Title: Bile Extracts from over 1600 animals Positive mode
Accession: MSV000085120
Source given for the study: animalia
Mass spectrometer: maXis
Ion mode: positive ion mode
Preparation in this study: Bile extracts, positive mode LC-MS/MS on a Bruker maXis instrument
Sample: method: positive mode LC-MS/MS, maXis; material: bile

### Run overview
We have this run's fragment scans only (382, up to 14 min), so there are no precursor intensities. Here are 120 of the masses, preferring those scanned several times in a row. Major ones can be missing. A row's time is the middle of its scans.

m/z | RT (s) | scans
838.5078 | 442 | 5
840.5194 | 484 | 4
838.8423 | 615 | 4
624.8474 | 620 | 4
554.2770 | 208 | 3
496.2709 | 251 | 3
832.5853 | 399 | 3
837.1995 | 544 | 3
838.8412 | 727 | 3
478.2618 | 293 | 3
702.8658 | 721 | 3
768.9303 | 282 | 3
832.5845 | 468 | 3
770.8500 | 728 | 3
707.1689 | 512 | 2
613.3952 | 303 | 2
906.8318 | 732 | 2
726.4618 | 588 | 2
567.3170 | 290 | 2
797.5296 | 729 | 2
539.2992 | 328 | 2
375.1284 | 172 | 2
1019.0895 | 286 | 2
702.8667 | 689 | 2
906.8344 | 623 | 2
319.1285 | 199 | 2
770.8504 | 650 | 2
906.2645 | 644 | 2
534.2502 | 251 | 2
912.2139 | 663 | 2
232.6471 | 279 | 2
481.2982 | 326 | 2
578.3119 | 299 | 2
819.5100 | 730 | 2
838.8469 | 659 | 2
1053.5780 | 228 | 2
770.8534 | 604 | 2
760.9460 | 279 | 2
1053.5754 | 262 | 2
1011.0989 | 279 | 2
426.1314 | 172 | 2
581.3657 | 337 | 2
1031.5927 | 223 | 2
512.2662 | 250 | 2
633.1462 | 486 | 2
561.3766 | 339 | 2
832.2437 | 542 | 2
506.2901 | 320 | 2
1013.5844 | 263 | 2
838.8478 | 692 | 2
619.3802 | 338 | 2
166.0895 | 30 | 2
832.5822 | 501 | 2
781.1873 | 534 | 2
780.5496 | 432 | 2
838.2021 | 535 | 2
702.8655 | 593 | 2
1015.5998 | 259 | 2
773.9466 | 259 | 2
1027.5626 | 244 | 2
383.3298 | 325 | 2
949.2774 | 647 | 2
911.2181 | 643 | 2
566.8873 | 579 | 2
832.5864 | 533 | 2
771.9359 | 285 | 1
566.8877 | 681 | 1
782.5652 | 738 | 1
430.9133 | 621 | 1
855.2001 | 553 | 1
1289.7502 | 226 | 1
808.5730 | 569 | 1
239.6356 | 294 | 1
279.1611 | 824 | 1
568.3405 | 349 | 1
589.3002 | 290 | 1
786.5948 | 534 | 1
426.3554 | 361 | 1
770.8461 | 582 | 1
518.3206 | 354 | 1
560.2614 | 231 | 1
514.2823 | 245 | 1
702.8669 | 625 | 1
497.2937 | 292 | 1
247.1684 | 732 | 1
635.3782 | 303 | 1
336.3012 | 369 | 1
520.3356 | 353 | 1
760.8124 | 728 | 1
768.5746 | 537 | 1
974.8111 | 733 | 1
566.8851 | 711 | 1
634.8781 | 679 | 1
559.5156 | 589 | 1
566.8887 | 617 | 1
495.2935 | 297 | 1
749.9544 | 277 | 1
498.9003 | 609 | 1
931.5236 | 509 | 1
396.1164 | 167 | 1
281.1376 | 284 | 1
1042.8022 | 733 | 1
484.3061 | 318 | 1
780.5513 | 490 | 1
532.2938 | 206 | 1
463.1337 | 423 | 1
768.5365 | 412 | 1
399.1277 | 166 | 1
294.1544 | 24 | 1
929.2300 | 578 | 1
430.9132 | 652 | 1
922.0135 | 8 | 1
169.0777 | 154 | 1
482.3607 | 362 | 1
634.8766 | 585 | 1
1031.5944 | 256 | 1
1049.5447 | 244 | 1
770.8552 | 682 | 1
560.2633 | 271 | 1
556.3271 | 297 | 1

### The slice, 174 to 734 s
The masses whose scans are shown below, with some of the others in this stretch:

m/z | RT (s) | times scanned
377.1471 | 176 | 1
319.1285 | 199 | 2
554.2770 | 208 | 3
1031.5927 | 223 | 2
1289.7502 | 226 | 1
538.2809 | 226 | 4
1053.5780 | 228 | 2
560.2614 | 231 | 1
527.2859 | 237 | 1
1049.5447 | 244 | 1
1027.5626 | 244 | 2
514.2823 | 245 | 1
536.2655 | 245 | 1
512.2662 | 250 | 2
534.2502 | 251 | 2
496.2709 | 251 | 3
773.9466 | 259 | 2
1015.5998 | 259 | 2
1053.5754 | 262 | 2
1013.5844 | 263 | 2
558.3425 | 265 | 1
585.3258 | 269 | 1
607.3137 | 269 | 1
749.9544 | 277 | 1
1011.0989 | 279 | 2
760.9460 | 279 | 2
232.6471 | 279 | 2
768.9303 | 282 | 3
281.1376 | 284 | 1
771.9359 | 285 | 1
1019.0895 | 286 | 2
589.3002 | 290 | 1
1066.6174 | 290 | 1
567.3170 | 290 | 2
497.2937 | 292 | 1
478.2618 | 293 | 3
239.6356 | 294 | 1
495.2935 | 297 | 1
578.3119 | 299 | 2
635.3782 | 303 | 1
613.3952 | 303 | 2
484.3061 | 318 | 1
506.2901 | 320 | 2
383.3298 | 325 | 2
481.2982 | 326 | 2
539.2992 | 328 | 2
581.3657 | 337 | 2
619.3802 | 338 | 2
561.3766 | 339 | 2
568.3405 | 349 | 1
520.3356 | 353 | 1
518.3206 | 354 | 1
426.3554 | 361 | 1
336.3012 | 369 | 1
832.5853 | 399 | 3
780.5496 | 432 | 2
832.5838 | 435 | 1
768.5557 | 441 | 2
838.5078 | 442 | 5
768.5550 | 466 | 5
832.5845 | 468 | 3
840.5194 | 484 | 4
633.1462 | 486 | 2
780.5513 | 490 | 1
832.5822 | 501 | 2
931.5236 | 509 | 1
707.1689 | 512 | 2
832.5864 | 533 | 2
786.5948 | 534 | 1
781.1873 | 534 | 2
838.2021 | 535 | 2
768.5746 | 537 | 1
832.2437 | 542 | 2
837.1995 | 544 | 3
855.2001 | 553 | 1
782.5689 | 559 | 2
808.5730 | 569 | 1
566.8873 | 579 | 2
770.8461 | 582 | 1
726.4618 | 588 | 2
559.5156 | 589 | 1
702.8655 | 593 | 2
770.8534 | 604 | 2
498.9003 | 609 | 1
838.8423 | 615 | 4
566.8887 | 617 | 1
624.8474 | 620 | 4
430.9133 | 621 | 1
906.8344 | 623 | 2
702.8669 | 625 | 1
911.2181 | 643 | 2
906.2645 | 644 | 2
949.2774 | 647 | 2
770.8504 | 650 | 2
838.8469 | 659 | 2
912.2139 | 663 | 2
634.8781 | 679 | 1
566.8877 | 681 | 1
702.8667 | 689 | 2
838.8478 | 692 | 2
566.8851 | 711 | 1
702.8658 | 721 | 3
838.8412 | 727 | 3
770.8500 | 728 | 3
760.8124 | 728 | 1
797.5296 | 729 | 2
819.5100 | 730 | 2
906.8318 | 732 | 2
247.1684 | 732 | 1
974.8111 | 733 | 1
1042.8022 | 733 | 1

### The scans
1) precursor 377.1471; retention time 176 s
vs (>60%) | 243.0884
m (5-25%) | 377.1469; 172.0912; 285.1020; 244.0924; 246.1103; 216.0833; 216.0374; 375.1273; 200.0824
Likely Riboflavin, Cc1cc2nc3c(=O)[nH]c(=O)nc-3n(CC(O)C(O)C(O)CO)c2cc1C (C17H20N4O6, [M+H]+).
Structure candidates for C17H20N4O6 [M+H]+, most likely first:
Riboflavin, Cc1cc2nc3c(=O)[nH]c(=O)nc-3n(CC(O)C(O)C(O)CO)c2cc1C 82%
Cc1cc2nc3[nH]c(=O)n(CC(O)C(O)C(O)CO)c(=O)c3nc2cc1C 6%
Cc1ccc2c(nc3c(=O)[nH]c(=O)nc-3n2CC(O)C(O)C(O)CO)c1C 4%
other 8%
Annotated peaks:
377.1469 precursor
200.0824 C11H10N3O+

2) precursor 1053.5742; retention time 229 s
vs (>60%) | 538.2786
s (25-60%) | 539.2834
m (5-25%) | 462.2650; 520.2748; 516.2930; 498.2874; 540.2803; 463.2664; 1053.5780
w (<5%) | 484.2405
Composition C52H90N2NaO14S2+; not identified further. Some main peaks are unassigned, so the spectrum may be mixed.

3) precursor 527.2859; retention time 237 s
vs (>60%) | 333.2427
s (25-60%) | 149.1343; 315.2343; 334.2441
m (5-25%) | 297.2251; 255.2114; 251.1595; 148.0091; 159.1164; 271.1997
Ion C27H43O10+, likely [M+H]+ of C27H42O10; structure open. A better scan would help confirm this.
Structure candidates for C27H42O10 [M+H]+, most likely first:
CC12CC(=O)C3C(CCC4CC(OC5OC(C(=O)O)C(O)C(O)C5O)CCC43C)C1CCC2C(O)CO 16%
CC12CCC(O)CC1CCC1C2CCC2(C)C1CCC2(O)C(=O)COC1OC(C(=O)O)C(O)C(O)C1O 3%
other 81%
Annotated peaks:
333.2427 C21H33O3+
315.2343 C21H31O2+
255.2114 C19H27+
159.1164 C12H15+

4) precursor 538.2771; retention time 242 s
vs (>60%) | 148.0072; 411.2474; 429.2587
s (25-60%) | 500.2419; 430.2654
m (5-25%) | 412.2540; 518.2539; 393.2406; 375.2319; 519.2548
Ion formula probably C26H45NNaO7S+.
Annotated peaks:
430.2654 C22H40NO5S+
412.2540 C22H38NO4S+
148.0072 C4H6NO3S+

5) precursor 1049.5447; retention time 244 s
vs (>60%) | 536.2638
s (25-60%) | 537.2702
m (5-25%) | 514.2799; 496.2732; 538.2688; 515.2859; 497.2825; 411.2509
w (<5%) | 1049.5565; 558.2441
Composition C52H86N2NaO14S2+; not identified further. Some main peaks are unassigned, so the spectrum may be mixed.

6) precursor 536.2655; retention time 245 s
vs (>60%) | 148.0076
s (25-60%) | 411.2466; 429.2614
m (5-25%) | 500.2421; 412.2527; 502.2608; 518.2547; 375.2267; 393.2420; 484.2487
Ion C26H43NNaO7S+, likely [M+Na]+ of C26H43NO7S; structure open. Class: Steroids and steroid derivatives.
Structure candidates for C26H43NO7S [M+Na]+, most likely first:
7-oxo-taurodeoxycholate, CC(CCC(=O)NCCS(=O)(=O)O)C1CCC2C3C(=O)CC4CC(O)CCC4(C)C3CC(O)C12C 26%
other 74%
Annotated peaks:
518.2547 C26H41NNaO6S+
411.2466 C24H36NaO4+
148.0076 C4H6NO3S+

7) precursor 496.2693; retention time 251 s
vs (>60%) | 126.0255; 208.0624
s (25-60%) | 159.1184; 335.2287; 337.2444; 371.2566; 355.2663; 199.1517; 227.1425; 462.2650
Composition C26H42NO6S+; not identified further.
Structure candidates, most likely first:
CC(C=CC(=O)NCCS(=O)(=O)O)C1CCC2C3C(O)C(O)C4CC(O)CCC4(C)C3CCC12C as [M+H-H2O]+ 6%
CC(CCC(=O)NCCS(=O)(=O)O)C1CCC2C3CCC4CC(=O)CCC4(C)C3=CC(O)C12C as [M+H]+ (in silico) 4%
other 90%
Annotated peaks:
371.2566 C24H35O3+
355.2663 C21H39O2S+
227.1425 C16H19O+
208.0624 C7H14NO4S+
199.1517 C12H23S+
159.1184 C9H19S+

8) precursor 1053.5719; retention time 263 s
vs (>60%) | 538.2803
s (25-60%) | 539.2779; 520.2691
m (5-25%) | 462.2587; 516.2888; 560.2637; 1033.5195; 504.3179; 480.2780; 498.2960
Composition C52H90N2NaO14S2+; not identified further. Some main peaks are unassigned, so the spectrum may be mixed.

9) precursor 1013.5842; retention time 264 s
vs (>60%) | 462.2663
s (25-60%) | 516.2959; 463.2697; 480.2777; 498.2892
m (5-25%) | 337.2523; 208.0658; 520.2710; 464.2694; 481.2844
Ion formula probably C52H89N2O13S2+. This ion alone may not settle the call.
Annotated peaks:
464.2694 C22H42NO7S+

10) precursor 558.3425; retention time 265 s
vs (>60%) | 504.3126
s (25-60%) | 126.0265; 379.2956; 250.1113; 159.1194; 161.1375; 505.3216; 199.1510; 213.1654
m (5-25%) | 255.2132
[M+H]+ of C29H51NO7S; a weak lead is CC(CCCC(C)C1CCC2C3C(O)CC4CC(O)CCC4(C)C3CC(O)C12C)C(=O)NCCS(=O)(=O)O or something close to it. Class: Steroids and steroid derivatives.
Structure candidates for C29H51NO7S [M+H]+, most likely first:
CC(CCCC(C)C1CCC2C3C(O)CC4CC(O)CCC4(C)C3CC(O)C12C)C(=O)NCCS(=O)(=O)O 27%
CC(CCCC(C)C1C(O)CC2C3C(O)CC4CC(O)CCC4(C)C3CCC21C)C(=O)NCCS(=O)(=O)O (in silico) 6%
CC(CCCC(C)C1CCC2C3C(O)CC4CC(O)CC(O)C4(C)C3CCC12C)C(=O)NCCS(=O)(=O)O 5%
other 62%
Annotated peaks:
504.3126 C29H46NO4S+
379.2956 C27H39O+
255.2132 C16H31S+
250.1113 C10H20NO4S+
199.1510 C12H23S+
159.1194 C9H19S+

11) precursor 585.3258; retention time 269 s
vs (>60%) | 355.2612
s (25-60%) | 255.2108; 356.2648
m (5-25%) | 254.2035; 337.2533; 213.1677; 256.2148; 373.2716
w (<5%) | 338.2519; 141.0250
[M+H]+ of C30H48O11; probably Cholic acid glucuronide, CC(CCC(=O)O)C1CCC2C3C(O)CC4CC(OC5OC(C(=O)O)C(O)C(O)C5O)CCC4(C)C3CC(O)C12C or a near isomer. Class: Steroids and steroid derivatives.
Annotated peaks:
373.2716 C24H37O3+
355.2612 C24H35O2+
255.2108 C19H27+

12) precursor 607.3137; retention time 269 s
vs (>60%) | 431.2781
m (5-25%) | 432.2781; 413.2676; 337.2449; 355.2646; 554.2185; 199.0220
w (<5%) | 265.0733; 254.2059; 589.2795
Ion formula probably C33H43N4O7+. Class: Tetrapyrroles and derivatives. A better scan would help confirm this.
Annotated peaks:
355.2646 C24H35O2+

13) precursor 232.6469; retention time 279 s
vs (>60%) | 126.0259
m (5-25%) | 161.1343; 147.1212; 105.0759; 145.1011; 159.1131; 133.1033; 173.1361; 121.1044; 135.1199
Unassigned.

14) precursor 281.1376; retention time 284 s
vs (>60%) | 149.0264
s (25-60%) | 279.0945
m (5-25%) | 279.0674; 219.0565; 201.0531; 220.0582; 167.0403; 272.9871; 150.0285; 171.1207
Ion formula probably C15H21O5+. A better scan would help confirm this. Some main peaks are unassigned, so the spectrum may be mixed.

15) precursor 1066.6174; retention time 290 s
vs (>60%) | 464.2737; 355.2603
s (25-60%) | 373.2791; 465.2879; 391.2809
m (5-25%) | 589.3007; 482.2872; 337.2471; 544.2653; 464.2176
Composition C54H97O16S2+; not identified further. What was isolated is the M+1 isotope of that ion.

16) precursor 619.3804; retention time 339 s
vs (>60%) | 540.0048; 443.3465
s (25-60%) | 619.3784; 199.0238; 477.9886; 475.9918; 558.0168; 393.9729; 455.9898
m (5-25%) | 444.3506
Ion formula probably C33H56NaO9+. Some main peaks are unassigned, so the spectrum may be mixed.

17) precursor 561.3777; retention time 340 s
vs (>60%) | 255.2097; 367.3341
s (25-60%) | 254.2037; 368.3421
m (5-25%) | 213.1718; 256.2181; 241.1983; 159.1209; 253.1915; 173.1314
Composition C33H53O7+; not identified further.
Annotated peaks:
367.3341 C27H43+
255.2097 C19H27+
173.1314 C13H17+

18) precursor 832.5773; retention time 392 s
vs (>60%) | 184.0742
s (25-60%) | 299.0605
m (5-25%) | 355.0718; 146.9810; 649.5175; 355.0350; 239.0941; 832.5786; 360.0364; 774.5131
A weak lead: PC 40:7, C48H82NO8P, [M+H]+.
Annotated peaks:
832.5786 precursor
774.5131 C44H73NO8P+

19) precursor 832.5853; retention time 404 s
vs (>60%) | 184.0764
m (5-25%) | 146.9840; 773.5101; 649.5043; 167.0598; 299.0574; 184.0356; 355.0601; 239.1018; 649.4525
Ion C48H83NO8P+, likely [M+H]+ of C48H82NO8P; structure open.
Annotated peaks:
773.5101 C45H74O8P+
239.1018 C9H20O5P+
184.0764 C12H10NO+
184.0356 C4H11NO5P+
146.9840 C4H4O4P+

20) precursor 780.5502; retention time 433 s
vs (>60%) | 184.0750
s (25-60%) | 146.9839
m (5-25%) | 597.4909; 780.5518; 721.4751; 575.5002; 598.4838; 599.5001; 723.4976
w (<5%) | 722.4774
Ion formula probably C42H80NNaO8P+.
Annotated peaks:
780.5518 precursor
723.4976 C39H73NaO8P+
721.4751 C39H71NaO8P+
597.4909 C39H65O4+
184.0750 C12H10NO+
146.9839 C4H4O4P+

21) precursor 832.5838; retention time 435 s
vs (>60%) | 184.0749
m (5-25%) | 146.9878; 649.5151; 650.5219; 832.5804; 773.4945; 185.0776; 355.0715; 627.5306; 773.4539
Lipid: PC 40:7 (C48H82NO8P, [M+H]+).
Annotated peaks:
832.5804 precursor
650.5219 C39H73NO4P+
184.0749 C12H10NO+

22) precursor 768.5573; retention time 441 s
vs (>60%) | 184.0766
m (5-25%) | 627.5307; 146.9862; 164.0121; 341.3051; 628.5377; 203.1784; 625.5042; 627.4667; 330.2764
Composition C43H79NO8P+; not identified further.
Annotated peaks:
628.5377 C37H75NO4P+
627.5307 C41H71O4+
341.3051 C21H41O3+
203.1784 C15H23+
184.0766 C12H10NO+

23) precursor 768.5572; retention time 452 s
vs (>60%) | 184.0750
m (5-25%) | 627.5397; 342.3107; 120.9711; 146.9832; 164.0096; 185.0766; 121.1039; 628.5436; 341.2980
Ion formula probably C43H79NO8P+. Class: Glycerophospholipids.
Annotated peaks:
184.0750 C12H10NO+
164.0096 C4H7NO4P+
146.9832 C4H4O4P+

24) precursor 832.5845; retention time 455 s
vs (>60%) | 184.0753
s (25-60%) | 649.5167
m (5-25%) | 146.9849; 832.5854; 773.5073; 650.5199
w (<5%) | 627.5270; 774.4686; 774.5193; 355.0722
Ion formula probably C46H84NNaO8P+.
Annotated peaks:
832.5854 precursor
773.5073 C43H75NaO8P+
184.0753 C12H10NO+
146.9849 C4H4O4P+

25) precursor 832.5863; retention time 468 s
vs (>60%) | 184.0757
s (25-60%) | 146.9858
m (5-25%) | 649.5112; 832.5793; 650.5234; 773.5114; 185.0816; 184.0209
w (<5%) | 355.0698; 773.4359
Ion formula probably C46H84NNaO8P+. Class: Glycerophospholipids.
Annotated peaks:
832.5793 precursor
773.5114 C43H75NaO8P+
184.0757 C12H10NO+
184.0209 C5H7NNaO5+

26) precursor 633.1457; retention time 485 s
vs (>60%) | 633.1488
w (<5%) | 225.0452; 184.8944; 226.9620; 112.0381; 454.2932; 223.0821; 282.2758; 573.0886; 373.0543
Likely siloxane background ion. A better scan would help confirm this.

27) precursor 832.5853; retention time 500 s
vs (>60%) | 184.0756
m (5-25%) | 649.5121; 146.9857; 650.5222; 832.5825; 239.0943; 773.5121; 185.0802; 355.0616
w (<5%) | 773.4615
Probably PC 40:7, C48H82NO8P, as [M+H]+.
Annotated peaks:
832.5825 precursor
773.5121 C45H74O8P+
184.0756 C12H10NO+

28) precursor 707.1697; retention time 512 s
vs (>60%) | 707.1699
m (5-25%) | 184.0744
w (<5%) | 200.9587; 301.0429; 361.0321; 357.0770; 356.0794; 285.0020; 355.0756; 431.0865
Likely siloxane background ion. A better scan would help confirm this.

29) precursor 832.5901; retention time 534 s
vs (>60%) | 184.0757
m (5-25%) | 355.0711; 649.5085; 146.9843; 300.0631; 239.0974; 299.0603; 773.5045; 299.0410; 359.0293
A weak lead: PC 40:7, C48H82NO8P, [M+H]+.
Annotated peaks:
773.5045 C45H74O8P+
355.0711 C19H16O5P+
184.0757 C12H10NO+
146.9843 C4H4O4P+

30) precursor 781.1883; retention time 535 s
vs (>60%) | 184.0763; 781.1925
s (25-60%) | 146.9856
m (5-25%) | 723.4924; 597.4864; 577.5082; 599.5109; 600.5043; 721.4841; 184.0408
Likely siloxane background ion. A better scan would help confirm this.

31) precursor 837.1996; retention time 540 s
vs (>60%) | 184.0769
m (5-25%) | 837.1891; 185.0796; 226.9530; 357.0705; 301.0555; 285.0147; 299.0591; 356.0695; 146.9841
Likely siloxane background ion. A better scan would help confirm this.

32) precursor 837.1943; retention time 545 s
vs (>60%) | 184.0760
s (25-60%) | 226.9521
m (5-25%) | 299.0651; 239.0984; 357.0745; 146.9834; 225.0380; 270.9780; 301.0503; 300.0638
Likely siloxane background ion. A better scan would help confirm this.

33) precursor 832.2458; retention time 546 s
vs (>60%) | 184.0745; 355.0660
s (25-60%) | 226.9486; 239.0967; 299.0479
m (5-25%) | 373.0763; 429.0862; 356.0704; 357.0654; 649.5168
Likely siloxane background ion. A better scan would help confirm this.

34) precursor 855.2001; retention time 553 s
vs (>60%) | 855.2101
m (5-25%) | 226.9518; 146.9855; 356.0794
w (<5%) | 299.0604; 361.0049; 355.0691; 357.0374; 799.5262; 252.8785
Likely siloxane background ion. A better scan would help confirm this.

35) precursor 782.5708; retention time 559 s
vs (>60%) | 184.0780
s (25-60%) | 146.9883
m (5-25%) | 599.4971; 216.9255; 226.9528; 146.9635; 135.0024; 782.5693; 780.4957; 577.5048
Ion formula probably C44H81NO8P+. Some main peaks are unassigned, so the spectrum may be mixed.

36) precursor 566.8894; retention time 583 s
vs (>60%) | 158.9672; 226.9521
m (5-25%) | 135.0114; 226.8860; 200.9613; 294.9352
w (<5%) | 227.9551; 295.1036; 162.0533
Likely salt cluster ion.

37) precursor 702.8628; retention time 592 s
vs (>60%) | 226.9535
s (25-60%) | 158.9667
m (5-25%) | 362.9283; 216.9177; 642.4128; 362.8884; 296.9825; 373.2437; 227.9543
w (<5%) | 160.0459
Likely salt cluster ion. A better scan would help confirm this.

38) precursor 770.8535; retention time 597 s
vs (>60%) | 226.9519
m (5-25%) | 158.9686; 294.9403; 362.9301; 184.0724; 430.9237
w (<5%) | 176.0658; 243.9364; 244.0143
Likely salt cluster ion.

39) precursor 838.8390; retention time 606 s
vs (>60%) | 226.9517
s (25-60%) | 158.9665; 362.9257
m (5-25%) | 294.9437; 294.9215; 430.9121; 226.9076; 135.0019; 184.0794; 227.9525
Likely salt cluster ion.

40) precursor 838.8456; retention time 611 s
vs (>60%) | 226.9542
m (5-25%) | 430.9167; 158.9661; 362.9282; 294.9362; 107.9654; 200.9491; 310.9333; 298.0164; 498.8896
Reads as salt cluster ion (C12H8O20F6Na11+).

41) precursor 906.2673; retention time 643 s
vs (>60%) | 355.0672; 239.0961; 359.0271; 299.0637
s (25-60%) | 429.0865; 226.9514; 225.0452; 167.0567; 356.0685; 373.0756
Likely siloxane background ion.

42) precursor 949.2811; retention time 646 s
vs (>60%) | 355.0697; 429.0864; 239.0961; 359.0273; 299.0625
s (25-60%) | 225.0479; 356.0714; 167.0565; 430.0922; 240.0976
Likely siloxane background ion.

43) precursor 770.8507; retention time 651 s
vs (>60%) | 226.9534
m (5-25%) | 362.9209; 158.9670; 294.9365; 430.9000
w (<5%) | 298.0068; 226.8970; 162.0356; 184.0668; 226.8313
Likely salt cluster ion.

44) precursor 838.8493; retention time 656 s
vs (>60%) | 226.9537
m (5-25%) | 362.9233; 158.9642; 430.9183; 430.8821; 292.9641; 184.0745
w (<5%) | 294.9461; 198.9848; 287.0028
Reads as salt cluster ion (C12H8O20F6Na11+).

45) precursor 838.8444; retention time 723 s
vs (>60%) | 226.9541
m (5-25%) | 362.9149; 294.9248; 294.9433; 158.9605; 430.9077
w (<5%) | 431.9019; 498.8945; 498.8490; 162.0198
Likely salt cluster ion. A better scan would help confirm this.

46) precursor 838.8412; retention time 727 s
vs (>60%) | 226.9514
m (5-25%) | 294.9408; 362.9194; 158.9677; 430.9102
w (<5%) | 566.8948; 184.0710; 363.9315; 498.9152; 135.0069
Likely salt cluster ion.

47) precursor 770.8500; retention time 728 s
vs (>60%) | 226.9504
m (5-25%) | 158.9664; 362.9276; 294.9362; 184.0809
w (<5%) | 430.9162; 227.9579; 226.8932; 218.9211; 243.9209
Likely salt cluster ion.

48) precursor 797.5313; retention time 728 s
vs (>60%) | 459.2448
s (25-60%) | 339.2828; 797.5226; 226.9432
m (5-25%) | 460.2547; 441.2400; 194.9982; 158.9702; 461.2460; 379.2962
Ion formula probably C42H79NaO10P+.
Annotated peaks:
797.5226 precursor
459.2448 C21H41NaO7P+

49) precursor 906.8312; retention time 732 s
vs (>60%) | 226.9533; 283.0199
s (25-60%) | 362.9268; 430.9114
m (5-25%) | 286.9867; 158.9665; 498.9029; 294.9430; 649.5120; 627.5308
Likely salt cluster ion. A better scan would help confirm this.

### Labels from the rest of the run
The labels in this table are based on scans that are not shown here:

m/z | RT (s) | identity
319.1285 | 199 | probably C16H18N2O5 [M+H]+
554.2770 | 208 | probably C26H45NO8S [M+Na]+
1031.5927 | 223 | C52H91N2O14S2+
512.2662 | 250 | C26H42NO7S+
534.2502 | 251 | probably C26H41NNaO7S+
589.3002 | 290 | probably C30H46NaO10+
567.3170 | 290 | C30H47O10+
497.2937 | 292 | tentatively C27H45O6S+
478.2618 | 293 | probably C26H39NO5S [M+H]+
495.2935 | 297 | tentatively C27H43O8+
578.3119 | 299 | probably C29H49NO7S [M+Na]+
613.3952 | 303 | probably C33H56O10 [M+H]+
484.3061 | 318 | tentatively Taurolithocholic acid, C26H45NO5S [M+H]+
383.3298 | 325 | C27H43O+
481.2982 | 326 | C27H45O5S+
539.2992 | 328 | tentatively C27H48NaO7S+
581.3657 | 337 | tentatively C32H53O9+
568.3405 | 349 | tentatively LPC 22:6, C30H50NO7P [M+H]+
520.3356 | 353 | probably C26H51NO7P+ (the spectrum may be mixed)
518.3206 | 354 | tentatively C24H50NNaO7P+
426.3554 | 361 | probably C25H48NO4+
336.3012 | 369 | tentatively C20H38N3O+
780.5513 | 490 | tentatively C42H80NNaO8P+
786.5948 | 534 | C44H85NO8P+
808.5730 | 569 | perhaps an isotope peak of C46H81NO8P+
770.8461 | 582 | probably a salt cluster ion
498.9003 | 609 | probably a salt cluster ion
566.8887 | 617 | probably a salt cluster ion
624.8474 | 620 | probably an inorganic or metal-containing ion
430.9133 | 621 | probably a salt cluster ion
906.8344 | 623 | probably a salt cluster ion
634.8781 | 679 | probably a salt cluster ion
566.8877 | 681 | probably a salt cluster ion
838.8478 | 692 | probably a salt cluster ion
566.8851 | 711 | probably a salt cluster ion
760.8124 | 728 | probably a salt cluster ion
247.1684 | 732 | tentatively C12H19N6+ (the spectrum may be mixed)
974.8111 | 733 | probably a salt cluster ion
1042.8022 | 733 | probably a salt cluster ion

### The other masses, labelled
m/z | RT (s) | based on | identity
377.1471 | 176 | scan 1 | likely Riboflavin, C17H20N4O6 [M+H]+
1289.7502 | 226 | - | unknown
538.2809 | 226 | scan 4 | tentatively C26H45NNaO7S+
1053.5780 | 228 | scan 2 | probably C52H90N2NaO14S2+ (the spectrum may be mixed)
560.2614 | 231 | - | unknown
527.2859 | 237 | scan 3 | probably C27H42O10 [M+H]+
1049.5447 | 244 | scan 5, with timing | probably [2M+Na]+ of the molecule that gives 536.2655 (C26H43NO7S)
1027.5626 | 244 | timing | probably [2M+H]+ of the molecule that gives 536.2655 (C26H43NO7S)
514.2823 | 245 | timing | probably [M+H]+ of the molecule that gives 536.2655 (C26H43NO7S)
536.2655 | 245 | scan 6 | probably C26H43NO7S [M+Na]+
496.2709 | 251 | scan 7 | C26H42NO6S+
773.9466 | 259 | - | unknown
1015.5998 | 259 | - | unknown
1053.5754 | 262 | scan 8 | probably C52H90N2NaO14S2+ (the spectrum may be mixed)
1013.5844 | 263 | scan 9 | tentatively C52H89N2O13S2+
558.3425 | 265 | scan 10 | tentatively CC(CCCC(C)C1CCC2C3C(O)CC4CC(O)CCC4(C)C3CC(O)C12C)C(=O)NCCS(=O)(=O)O or an isomer, C29H51NO7S [M+H]+
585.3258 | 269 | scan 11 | likely Cholic acid glucuronide or an isomer, C30H48O11 [M+H]+
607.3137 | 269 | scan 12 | tentatively C33H43N4O7+
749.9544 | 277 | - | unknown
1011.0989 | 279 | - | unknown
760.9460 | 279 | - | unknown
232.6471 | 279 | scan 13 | unknown
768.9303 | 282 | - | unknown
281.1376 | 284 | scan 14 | tentatively C15H21O5+ (the spectrum may be mixed)
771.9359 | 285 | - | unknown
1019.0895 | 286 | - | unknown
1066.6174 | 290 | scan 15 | perhaps an isotope peak of C54H97O16S2+
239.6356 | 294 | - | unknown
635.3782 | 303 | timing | probably [M+Na]+ of the molecule that gives 613.3952 (C33H56O10)
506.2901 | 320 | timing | probably [M+Na]+ of the molecule that gives 484.3061 (tentatively Taurolithocholic acid)
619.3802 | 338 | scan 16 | tentatively C33H56NaO9+ (the spectrum may be mixed)
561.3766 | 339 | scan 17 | C33H53O7+
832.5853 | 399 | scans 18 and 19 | tentatively PC 40:7, C48H82NO8P [M+H]+
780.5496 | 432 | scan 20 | tentatively C42H80NNaO8P+
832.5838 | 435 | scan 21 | PC 40:7, C48H82NO8P [M+H]+
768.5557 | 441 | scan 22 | C43H79NO8P+
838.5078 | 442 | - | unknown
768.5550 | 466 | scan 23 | tentatively C43H79NO8P+
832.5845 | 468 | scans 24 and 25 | tentatively C46H84NNaO8P+
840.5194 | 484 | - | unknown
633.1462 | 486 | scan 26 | probably a siloxane background ion
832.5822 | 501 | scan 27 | likely PC 40:7, C48H82NO8P [M+H]+
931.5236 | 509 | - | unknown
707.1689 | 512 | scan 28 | probably a siloxane background ion
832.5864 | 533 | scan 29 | tentatively PC 40:7, C48H82NO8P [M+H]+
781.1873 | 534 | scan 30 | probably a siloxane background ion
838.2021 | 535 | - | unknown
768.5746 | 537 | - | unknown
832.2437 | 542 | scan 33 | probably a siloxane background ion
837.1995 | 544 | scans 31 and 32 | probably a siloxane background ion
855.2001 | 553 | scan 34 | probably a siloxane background ion
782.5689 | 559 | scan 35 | tentatively C44H81NO8P+ (the spectrum may be mixed)
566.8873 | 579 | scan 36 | probably a salt cluster ion
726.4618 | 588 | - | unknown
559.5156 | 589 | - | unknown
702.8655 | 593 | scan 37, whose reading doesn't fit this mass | unknown
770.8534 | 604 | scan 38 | probably a salt cluster ion
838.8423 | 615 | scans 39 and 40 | probably a salt cluster ion
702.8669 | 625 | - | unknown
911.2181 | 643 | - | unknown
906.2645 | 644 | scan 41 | probably a siloxane background ion
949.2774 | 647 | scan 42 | probably a siloxane background ion
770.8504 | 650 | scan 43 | probably a salt cluster ion
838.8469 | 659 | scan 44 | probably a salt cluster ion
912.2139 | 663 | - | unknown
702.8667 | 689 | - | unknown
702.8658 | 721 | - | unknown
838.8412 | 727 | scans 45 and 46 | probably a salt cluster ion
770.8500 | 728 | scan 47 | probably a salt cluster ion
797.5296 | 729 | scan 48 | tentatively C42H79NaO10P+
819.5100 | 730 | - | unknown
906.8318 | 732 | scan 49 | probably a salt cluster ion

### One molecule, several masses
- At 245 s, 4 masses probably come from one molecule, C26H43NO7S: 536.2655 [M+Na]+, 514.2823 [M+H]+, 1027.5626 [2M+H]+ and 1049.5447 [2M+Na]+.
- At 303 s, 2 masses probably come from one molecule, C33H56O10: 613.3952 [M+H]+ and 635.3782 [M+Na]+.
- At 318 s, 2 masses probably come from one molecule, tentatively Taurolithocholic acid (C26H45NO5S): 484.3061 [M+H]+ and 506.2901 [M+Na]+.